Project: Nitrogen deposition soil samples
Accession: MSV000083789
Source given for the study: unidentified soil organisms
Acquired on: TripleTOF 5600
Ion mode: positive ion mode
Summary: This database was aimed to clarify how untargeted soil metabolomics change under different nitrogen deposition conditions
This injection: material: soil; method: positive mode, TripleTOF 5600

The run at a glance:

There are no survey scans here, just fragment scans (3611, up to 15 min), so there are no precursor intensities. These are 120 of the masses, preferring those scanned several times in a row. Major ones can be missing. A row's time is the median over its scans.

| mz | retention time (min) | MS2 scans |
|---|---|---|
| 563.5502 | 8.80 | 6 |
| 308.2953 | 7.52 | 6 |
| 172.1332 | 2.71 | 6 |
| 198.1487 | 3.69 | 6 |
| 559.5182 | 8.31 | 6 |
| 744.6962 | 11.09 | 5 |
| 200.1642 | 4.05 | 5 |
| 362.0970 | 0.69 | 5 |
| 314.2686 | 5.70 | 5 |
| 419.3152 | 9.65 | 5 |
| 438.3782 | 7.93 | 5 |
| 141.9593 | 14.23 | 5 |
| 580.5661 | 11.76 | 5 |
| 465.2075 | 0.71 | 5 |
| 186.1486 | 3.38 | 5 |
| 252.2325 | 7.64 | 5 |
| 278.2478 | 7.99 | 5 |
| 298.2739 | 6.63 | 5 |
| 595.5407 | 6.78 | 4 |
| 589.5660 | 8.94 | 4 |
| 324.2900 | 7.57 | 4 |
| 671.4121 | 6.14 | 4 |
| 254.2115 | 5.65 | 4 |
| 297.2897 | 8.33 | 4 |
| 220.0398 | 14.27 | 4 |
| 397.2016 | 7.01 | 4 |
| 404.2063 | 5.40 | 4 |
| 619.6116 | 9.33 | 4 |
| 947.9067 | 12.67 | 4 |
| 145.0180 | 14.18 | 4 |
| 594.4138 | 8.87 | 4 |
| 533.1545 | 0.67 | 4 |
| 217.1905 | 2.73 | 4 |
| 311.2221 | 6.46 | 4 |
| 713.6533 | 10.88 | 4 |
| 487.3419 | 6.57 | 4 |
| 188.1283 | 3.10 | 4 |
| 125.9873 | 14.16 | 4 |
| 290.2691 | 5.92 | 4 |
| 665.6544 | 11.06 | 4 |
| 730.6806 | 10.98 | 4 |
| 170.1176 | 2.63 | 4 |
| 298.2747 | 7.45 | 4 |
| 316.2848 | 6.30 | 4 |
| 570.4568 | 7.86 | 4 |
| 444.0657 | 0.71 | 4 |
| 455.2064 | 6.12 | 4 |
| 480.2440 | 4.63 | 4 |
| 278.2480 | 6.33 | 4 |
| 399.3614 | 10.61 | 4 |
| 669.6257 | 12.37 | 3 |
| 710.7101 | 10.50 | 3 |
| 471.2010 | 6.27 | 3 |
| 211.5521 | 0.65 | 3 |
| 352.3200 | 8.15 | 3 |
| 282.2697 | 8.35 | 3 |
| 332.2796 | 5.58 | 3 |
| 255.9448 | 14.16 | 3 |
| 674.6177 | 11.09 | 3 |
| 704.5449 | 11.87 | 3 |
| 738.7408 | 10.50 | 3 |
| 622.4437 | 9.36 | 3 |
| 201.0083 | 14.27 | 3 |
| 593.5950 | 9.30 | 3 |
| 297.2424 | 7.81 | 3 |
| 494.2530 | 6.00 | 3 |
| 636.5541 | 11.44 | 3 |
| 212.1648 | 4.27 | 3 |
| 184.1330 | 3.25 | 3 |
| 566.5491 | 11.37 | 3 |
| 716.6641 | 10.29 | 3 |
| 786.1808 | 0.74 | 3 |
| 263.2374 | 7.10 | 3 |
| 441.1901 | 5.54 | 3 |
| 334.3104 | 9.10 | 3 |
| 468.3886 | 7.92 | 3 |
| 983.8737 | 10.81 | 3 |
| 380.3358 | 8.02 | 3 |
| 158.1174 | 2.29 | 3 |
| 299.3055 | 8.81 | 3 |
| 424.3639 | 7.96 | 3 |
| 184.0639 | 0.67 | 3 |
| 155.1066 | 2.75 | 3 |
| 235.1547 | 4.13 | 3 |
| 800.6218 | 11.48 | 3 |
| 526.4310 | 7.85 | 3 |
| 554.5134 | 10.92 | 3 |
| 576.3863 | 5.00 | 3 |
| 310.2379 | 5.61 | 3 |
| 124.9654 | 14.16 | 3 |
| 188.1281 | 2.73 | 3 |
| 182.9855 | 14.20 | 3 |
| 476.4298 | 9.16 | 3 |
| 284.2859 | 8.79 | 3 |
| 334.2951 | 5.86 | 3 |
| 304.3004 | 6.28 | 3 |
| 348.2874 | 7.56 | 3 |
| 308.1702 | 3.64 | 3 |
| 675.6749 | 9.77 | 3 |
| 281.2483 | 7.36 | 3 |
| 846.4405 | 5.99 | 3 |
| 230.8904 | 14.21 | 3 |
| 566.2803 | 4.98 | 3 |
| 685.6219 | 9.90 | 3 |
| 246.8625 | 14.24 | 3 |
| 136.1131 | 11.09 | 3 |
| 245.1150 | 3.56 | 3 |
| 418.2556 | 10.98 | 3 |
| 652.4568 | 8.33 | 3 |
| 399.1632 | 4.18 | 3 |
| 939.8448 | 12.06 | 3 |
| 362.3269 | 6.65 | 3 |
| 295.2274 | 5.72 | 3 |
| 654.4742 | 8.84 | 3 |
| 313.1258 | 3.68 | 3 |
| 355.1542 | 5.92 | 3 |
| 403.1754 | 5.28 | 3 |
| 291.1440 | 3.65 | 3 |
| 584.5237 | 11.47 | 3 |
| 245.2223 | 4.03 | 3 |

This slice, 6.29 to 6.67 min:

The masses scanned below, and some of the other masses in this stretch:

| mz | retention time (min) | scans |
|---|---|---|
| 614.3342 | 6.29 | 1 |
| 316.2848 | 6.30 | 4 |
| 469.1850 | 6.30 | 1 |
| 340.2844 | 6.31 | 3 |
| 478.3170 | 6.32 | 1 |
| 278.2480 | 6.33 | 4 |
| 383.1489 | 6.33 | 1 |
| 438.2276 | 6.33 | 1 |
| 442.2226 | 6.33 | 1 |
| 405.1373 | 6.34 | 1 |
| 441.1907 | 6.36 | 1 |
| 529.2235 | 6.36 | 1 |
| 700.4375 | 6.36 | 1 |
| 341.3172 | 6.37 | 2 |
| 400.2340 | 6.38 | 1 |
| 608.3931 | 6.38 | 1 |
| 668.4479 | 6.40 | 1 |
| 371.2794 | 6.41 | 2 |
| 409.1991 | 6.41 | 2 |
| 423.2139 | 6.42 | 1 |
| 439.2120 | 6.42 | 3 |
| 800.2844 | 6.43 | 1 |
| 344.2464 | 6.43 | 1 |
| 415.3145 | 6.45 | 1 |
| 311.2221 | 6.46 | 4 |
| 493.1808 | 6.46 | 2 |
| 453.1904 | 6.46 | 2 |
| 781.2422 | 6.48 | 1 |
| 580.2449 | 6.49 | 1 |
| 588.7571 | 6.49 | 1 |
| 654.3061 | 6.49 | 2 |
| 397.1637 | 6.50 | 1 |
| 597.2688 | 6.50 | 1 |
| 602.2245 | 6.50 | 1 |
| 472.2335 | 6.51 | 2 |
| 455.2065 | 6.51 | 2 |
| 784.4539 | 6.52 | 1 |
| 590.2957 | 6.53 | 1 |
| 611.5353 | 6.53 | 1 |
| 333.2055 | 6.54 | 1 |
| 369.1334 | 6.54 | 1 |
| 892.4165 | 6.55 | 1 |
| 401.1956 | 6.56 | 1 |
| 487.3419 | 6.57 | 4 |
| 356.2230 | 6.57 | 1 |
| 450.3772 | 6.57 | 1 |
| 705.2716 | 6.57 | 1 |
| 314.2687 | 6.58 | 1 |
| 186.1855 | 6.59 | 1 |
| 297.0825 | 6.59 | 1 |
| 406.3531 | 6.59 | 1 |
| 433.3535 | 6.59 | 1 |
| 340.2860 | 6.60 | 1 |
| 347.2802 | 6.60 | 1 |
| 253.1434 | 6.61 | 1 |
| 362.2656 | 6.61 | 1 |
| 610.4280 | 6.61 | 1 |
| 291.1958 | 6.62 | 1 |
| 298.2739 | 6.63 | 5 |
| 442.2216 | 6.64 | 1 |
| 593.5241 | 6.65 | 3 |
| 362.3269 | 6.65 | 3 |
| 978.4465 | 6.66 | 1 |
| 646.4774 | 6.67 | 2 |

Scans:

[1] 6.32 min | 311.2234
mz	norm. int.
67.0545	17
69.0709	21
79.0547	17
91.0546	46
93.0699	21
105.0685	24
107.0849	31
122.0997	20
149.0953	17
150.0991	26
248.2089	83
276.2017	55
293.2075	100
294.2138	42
Tentative composition C18H31O4+. This scan alone may not settle the call. Some main peaks are unassigned, so the spectrum may be mixed.

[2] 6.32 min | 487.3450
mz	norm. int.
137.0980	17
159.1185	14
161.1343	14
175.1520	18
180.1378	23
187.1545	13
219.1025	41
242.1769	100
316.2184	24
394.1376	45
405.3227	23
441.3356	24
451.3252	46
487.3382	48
Ion formula C30H47O5+; adduct and structure open. This scan alone may not settle the call.

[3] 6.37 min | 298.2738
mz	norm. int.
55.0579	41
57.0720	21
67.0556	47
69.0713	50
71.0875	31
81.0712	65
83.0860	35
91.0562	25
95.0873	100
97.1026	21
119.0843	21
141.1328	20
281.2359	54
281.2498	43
Ion formula C18H36NO2+; adduct and structure open. Estimated probability 0.99.
Fragment ions:
67.0556 = C5H7+
69.0713 = C5H9+
81.0712 = C6H9+
83.0860 = C6H11+
95.0873 = C7H11+
97.1026 = C7H13+
119.0843 = C9H11+
281.2498 = C18H33O2+ loss of NH3

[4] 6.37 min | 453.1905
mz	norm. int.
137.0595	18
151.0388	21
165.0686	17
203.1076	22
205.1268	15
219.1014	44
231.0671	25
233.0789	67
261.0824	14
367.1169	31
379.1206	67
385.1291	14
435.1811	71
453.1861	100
Candidate ion formulas, none certain: C18H33N2O9S+ 0.23. Losses from the precursor: H2O to 435.1811, C5H8 to 385.1291.

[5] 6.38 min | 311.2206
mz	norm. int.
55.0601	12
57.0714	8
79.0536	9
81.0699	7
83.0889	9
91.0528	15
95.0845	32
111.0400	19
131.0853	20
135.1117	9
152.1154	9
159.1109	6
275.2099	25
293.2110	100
Likely formula C18H30O4 ([M+H]+, ion C18H31O4+). Estimated probability 0.88.
Fragment ions:
57.0714 = C4H9+
79.0536 = C6H7+
81.0699 = C6H9+
91.0528 = C7H7+
95.0845 = C7H11+
131.0853 = C10H11+
293.2110 = C18H29O3+ loss of H2O

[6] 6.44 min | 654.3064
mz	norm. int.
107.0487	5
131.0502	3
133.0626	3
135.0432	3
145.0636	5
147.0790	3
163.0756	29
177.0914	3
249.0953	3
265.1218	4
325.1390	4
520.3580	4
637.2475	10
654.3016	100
Likely formula C39H40O8 ([M+NH4]+, ion C39H44NO8+). This scan alone may not settle the call. Estimated probability 0.72.
Fragment ions:
107.0487 = C7H7O+
131.0502 = C9H7O+
135.0432 = C8H7O2+
145.0636 = C10H9O+
163.0756 = C10H11O2+
177.0914 = C11H13O2+
249.0953 = C10H17O7+
265.1218 = C18H17O2+
654.3016 = precursor

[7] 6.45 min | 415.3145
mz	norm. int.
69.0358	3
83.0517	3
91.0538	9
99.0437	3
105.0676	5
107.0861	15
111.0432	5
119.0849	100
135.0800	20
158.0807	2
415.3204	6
Candidate ion formulas, none certain: C22H43N2O5+ 0.23. Low-mass fragments fit 107.0861 C8H11+.

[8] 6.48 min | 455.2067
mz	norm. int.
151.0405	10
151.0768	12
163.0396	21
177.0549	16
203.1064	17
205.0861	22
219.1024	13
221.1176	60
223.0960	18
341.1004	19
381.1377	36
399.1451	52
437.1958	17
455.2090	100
Likely formula C26H30O7 ([M+H]+, ion C26H31O7+). Estimated probability 0.82.
Fragment ions:
151.0405 = C8H7O3+
151.0768 = C9H11O2+
163.0396 = C9H7O3+
177.0549 = C10H9O3+
203.1064 = C13H15O2+
205.0861 = C12H13O3+
219.1024 = C13H15O3+
221.1176 = C13H17O3+
223.0960 = C12H15O4+
341.1004 = C19H17O6+
381.1377 = C22H21O6+ loss of C4H10O
399.1451 = C22H23O7+ loss of C4H8
437.1958 = C26H29O6+ loss of H2O
455.2090 = precursor

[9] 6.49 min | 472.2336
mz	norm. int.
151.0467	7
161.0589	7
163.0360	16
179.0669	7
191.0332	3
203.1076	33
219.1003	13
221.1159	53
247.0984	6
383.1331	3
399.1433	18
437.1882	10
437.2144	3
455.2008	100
Comes out with scan 8, and together they fit one molecule, C26H30O7, as [M+H]+ there and [M+NH4]+ here. So this ion is probably C26H34NO7+.

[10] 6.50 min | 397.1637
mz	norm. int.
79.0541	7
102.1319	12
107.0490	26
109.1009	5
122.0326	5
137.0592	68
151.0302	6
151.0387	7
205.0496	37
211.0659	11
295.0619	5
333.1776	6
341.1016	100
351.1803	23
Likely formula C23H24O6 ([M+H]+, ion C23H25O6+). Estimated probability 0.81.
Fragment ions:
79.0541 = C6H7+
107.0490 = C7H7O+
109.1009 = C8H13+
137.0592 = C8H9O2+
151.0387 = C8H7O3+
205.0496 = C11H9O4+
295.0619 = C17H11O5+
341.1016 = C19H17O6+ loss of C4H8

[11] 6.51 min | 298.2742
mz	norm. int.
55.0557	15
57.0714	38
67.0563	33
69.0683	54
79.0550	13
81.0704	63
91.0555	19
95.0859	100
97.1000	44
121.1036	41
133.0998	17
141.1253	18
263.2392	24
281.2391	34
Ion formula C18H36NO2+; adduct and structure open. Estimated probability 1.00.
Fragment ions:
55.0557 = C4H7+
57.0714 = C4H9+
79.0550 = C6H7+
81.0704 = C6H9+
91.0555 = C7H7+
95.0859 = C7H11+
97.1000 = C7H13+
263.2392 = C18H31O+ loss of H2O + NH3

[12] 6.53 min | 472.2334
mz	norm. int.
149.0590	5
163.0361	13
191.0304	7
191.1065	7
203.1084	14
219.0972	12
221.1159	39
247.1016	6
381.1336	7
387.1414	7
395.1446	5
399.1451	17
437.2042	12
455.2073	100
Elutes with scan 8, and together they fit one molecule, C26H30O7, as [M+H]+ there and [M+NH4]+ here. That would make the ion C26H34NO7+.
Fragment ions:
149.0590 = C9H9O2+
191.1065 = C12H15O2+
203.1084 = C13H15O2+
221.1159 = C13H17O3+
387.1414 = C21H23O7+ loss of C5H11N
399.1451 = C22H23O7+ loss of C4H11N
455.2073 = C26H31O7+ loss of NH3

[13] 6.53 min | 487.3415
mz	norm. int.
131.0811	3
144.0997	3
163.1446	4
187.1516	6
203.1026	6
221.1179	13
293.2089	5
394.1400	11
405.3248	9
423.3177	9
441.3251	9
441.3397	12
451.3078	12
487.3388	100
Tentative composition C30H47O5+. This scan alone may not settle the call.

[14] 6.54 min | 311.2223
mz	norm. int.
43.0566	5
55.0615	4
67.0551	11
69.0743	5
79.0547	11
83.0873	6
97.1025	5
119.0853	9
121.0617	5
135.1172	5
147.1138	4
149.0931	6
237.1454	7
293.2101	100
Likely formula C18H30O4 ([M+H]+, ion C18H31O4+). Estimated probability 0.91.
Fragment ions:
67.0551 = C5H7+
79.0547 = C6H7+
83.0873 = C6H11+
97.1025 = C7H13+
119.0853 = C9H11+
135.1172 = C10H15+
293.2101 = C18H29O3+ loss of H2O

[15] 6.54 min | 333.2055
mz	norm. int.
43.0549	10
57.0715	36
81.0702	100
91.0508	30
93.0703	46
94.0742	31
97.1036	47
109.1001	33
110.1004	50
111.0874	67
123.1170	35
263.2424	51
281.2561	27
Appears at about the same time as scan 5, and together they fit one molecule, C18H30O4, as [M+H]+ there and [M+Na]+ here. So this ion is probably C18H30NaO4+.
Fragment ions:
43.0549 = C3H7+
57.0715 = C4H9+
81.0702 = C6H9+
93.0703 = C7H9+
123.1170 = C9H15+

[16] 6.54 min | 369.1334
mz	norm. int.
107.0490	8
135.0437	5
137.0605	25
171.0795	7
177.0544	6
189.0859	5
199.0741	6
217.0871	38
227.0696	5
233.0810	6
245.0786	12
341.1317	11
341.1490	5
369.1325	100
Likely formula C21H20O6 ([M+H]+, ion C21H21O6+). Estimated probability 0.91.
Fragment ions:
107.0490 = C7H7O+
135.0437 = C8H7O2+
137.0605 = C8H9O2+
171.0795 = C12H11O+
177.0544 = C10H9O3+
199.0741 = C13H11O2+
217.0871 = C13H13O3+
227.0696 = C14H11O3+
233.0810 = C13H13O4+
369.1325 = precursor

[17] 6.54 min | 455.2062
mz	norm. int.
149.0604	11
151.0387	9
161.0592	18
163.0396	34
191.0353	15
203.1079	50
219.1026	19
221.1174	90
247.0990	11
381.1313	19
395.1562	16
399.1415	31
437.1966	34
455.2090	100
Likely formula C26H30O7 ([M+H]+, ion C26H31O7+). Estimated probability 0.80. Likely class: Isoflavonoids.
Fragment ions:
149.0604 = C9H9O2+
151.0387 = C8H7O3+
161.0592 = C10H9O2+
163.0396 = C9H7O3+
191.0353 = C10H7O4+
203.1079 = C13H15O2+
219.1026 = C13H15O3+
221.1174 = C13H17O3+
247.0990 = C14H15O4+
381.1313 = C22H21O6+ loss of C4H10O
399.1415 = C22H23O7+ loss of C4H8
437.1966 = C26H29O6+ loss of H2O
455.2090 = precursor

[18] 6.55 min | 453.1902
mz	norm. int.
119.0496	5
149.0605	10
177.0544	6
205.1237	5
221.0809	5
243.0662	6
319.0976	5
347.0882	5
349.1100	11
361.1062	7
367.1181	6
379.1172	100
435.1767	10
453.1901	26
Ion formula C26H29O7+; adduct and structure open. May be an in-source fragment. Estimated probability 0.99.
Fragment ions:
119.0496 = C8H7O+
149.0605 = C9H9O2+
177.0544 = C10H9O3+
205.1237 = C13H17O2+
221.0809 = C12H13O4+
243.0662 = C14H11O4+
319.0976 = C20H15O4+
349.1100 = C21H17O5+
367.1181 = C21H19O6+ loss of C5H10O
379.1172 = C22H19O6+ loss of C4H10O
435.1767 = C26H27O6+ loss of H2O
453.1901 = precursor

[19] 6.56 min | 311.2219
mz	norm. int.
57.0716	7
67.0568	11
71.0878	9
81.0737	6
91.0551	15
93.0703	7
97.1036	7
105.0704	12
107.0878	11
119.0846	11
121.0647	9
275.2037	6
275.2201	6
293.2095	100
Ion formula C18H31O4+; adduct and structure open. Estimated probability 0.99.
Fragment ions:
57.0716 = C4H9+
91.0551 = C7H7+
93.0703 = C7H9+
105.0704 = C8H9+
119.0846 = C9H11+
121.0647 = C8H9O+
275.2037 = C18H27O2+ loss of 2 H2O
293.2095 = C18H29O3+ loss of H2O

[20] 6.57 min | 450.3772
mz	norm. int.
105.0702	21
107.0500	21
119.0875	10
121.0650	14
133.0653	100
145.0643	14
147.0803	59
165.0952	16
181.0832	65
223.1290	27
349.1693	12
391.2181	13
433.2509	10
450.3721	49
Tentative composition C24H52NO6+. This ion alone may not settle the call. Estimated probability 0.72.
Fragment ions:
105.0702 = C8H9+
107.0500 = C7H7O+
121.0650 = C8H9O+
133.0653 = C9H9O+
145.0643 = C10H9O+
147.0803 = C10H11O+

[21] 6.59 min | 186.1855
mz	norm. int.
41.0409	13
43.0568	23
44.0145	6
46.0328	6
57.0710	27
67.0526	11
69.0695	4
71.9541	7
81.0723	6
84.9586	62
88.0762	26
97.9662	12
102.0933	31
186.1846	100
Ion formula C11H24NO+; adduct and structure open.

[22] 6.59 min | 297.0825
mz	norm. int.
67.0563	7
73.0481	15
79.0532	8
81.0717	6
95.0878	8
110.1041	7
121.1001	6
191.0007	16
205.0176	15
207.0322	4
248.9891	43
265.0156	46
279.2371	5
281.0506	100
Reads as siloxane background ion. Estimated probability 0.95.

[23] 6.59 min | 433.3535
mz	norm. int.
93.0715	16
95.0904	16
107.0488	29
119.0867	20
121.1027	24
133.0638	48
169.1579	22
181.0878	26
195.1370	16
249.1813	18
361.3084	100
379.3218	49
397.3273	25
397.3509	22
Likely formula C24H48O6 ([M+H]+, ion C24H49O6+). Estimated probability 0.87. Likely class: Fatty Acyls. This scan alone may not settle the call.
Fragment ions:
93.0715 = C7H9+
107.0488 = C7H7O+
119.0867 = C9H11+
121.1027 = C9H13+
133.0638 = C9H9O+
169.1579 = C11H21O+
181.0878 = C10H13O3+
195.1370 = C12H19O2+
361.3084 = C24H41O2+
379.3218 = C24H43O3+ loss of 3 H2O
Possible structures for C24H48O6 [M+H]+ (probability):
0.11 Tetrasclerol F, CCCCCCCCCC(O)C(O)CCC(O)C(O)CCCCCCCCC(=O)O
0.89 something else

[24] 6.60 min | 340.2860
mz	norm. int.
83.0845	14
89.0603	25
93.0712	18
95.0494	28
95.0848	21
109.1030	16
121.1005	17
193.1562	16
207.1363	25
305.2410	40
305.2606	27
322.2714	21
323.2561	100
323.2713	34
Tentative composition C20H38NO3+. Estimated probability 0.87.
Fragment ions:
83.0845 = C6H11+
93.0712 = C7H9+
95.0494 = C6H7O+
95.0848 = C7H11+
109.1030 = C8H13+
121.1005 = C9H13+
323.2561 = C20H35O3+ loss of NH3

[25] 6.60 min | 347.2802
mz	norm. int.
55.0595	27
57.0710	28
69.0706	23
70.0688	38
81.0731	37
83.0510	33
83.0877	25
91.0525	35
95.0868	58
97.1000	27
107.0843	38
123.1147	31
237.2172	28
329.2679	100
Tentative composition C19H39O5+. This ion alone may not settle the call. Estimated probability 0.68.
Fragment ions:
57.0710 = C4H9+
69.0706 = C5H9+
95.0868 = C7H11+
97.1000 = C7H13+
107.0843 = C8H11+
329.2679 = C19H37O4+ loss of H2O

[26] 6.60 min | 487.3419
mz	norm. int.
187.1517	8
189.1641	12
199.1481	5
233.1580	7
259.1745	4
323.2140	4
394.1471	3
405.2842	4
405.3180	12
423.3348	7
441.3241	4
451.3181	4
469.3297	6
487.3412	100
Ion formula C30H47O5+; adduct and structure open.

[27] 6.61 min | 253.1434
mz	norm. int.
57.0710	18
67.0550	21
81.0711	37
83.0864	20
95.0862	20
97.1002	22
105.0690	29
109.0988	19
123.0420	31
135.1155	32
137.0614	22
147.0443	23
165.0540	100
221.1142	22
Likely formula C14H20O4 ([M+H]+, ion C14H21O4+). Estimated probability 0.96.
Fragment ions:
57.0710 = C4H9+
67.0550 = C5H7+
81.0711 = C6H9+
83.0864 = C6H11+
95.0862 = C7H11+
97.1002 = C7H13+
105.0690 = C8H9+
135.1155 = C10H15+
137.0614 = C8H9O2+
165.0540 = C9H9O3+ loss of C5H12O

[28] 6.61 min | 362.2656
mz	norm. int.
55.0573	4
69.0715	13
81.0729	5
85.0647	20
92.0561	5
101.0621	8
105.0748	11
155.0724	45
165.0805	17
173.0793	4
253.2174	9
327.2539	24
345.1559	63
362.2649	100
Ion formula C20H37NNaO3+; adduct and structure open. This ion alone may not settle the call.

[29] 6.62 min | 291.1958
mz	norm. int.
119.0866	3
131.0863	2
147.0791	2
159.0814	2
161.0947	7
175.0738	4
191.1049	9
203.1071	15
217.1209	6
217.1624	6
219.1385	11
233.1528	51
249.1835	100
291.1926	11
Ion formula C18H27O3+; adduct and structure open. Estimated probability 1.00.
Fragment ions:
203.1071 = C13H15O2+ loss of C5H12O
217.1209 = C14H17O2+ loss of C4H10O
219.1385 = C14H19O2+ loss of C4H8O
233.1528 = C15H21O2+ loss of C3H6O
249.1835 = C16H25O2+ loss of C2H2O
291.1926 = precursor
Possible structures (probability):
0.08 COC(=O)CC(O)c1cc(C(C)(C)C)c(O)c(C(C)(C)C)c1 as [M+H-H2O]+
0.05 1-(3,5-ditert-butyl-4-hydroxyphenyl)butane-1,3-dione, CC(=O)CC(=O)c1cc(C(C)(C)C)c(O)c(C(C)(C)C)c1 as [M+H]+
0.87 something else

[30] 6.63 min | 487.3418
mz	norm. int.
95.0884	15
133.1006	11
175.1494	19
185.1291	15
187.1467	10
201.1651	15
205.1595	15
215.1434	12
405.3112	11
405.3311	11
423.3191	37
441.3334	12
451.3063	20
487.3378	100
Ion formula C30H47O5+; adduct and structure open.

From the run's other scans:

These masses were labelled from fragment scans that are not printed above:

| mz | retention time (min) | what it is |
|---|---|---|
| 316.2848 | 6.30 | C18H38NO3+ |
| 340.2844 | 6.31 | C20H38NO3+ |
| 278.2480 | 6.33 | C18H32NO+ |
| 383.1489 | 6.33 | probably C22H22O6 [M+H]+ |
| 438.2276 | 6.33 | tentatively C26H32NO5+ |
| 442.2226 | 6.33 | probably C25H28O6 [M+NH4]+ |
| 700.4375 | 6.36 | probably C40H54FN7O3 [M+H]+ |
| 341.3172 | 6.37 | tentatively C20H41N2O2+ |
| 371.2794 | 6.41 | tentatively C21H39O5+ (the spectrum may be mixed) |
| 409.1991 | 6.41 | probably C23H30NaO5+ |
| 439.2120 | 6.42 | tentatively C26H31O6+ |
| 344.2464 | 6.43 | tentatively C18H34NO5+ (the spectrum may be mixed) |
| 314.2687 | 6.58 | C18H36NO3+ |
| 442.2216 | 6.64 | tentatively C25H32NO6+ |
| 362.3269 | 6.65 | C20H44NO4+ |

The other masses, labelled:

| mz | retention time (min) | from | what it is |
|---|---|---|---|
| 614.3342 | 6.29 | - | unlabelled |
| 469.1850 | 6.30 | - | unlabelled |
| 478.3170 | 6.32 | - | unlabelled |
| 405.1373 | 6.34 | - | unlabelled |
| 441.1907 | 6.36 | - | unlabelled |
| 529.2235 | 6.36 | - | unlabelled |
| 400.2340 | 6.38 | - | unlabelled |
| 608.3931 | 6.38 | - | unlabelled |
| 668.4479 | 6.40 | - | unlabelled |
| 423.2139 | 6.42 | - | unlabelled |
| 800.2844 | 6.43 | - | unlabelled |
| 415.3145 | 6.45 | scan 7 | unlabelled |
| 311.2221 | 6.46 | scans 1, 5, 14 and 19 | probably C18H30O4 [M+H]+ |
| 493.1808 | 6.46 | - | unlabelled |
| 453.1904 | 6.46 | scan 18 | C26H29O7+ |
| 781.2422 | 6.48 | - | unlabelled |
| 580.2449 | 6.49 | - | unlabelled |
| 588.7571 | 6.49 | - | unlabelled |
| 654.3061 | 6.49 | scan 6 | probably C39H40O8 [M+NH4]+ |
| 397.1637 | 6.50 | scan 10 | probably C23H24O6 [M+H]+ |
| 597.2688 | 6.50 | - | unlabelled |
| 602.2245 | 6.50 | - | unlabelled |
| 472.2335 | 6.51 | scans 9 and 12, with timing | probably [M+NH4]+ of the molecule that gives 455.2065 (C26H30O7) |
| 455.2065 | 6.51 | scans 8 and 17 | probably C26H30O7 [M+H]+ |
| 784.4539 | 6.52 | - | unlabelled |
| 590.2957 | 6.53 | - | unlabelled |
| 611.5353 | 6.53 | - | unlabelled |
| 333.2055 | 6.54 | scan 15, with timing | probably [M+Na]+ of the molecule that gives 311.2221 (C18H30O4) |
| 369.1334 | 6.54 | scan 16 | probably C21H20O6 [M+H]+ |
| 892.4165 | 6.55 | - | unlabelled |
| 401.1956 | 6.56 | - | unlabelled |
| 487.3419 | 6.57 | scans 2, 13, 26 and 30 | probably C30H47O5+ |
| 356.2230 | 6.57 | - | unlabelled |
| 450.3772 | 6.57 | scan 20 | tentatively C24H52NO6+ |
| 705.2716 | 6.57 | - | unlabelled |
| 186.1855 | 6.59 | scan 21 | probably C11H24NO+ |
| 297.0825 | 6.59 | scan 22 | probably a siloxane background ion |
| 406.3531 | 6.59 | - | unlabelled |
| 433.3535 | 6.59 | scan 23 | probably C24H48O6 [M+H]+ |
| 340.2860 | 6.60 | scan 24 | tentatively C20H38NO3+ |
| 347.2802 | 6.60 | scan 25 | tentatively C19H39O5+ |
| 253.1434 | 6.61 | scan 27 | probably C14H20O4 [M+H]+ |
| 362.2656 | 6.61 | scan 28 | probably C20H37NNaO3+ |
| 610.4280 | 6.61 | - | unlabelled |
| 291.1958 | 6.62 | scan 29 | C18H27O3+ |
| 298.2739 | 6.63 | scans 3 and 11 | C18H36NO2+ |
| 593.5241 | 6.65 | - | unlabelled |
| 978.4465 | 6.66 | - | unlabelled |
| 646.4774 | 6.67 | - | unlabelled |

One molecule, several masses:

- At 6.46 min, 2 masses probably come from one molecule, C18H30O4: 311.2221 [M+H]+ and 333.2055 [M+Na]+.
- At 6.51 min, 2 masses probably come from one molecule, C26H30O7: 455.2065 [M+H]+ and 472.2335 [M+NH4]+.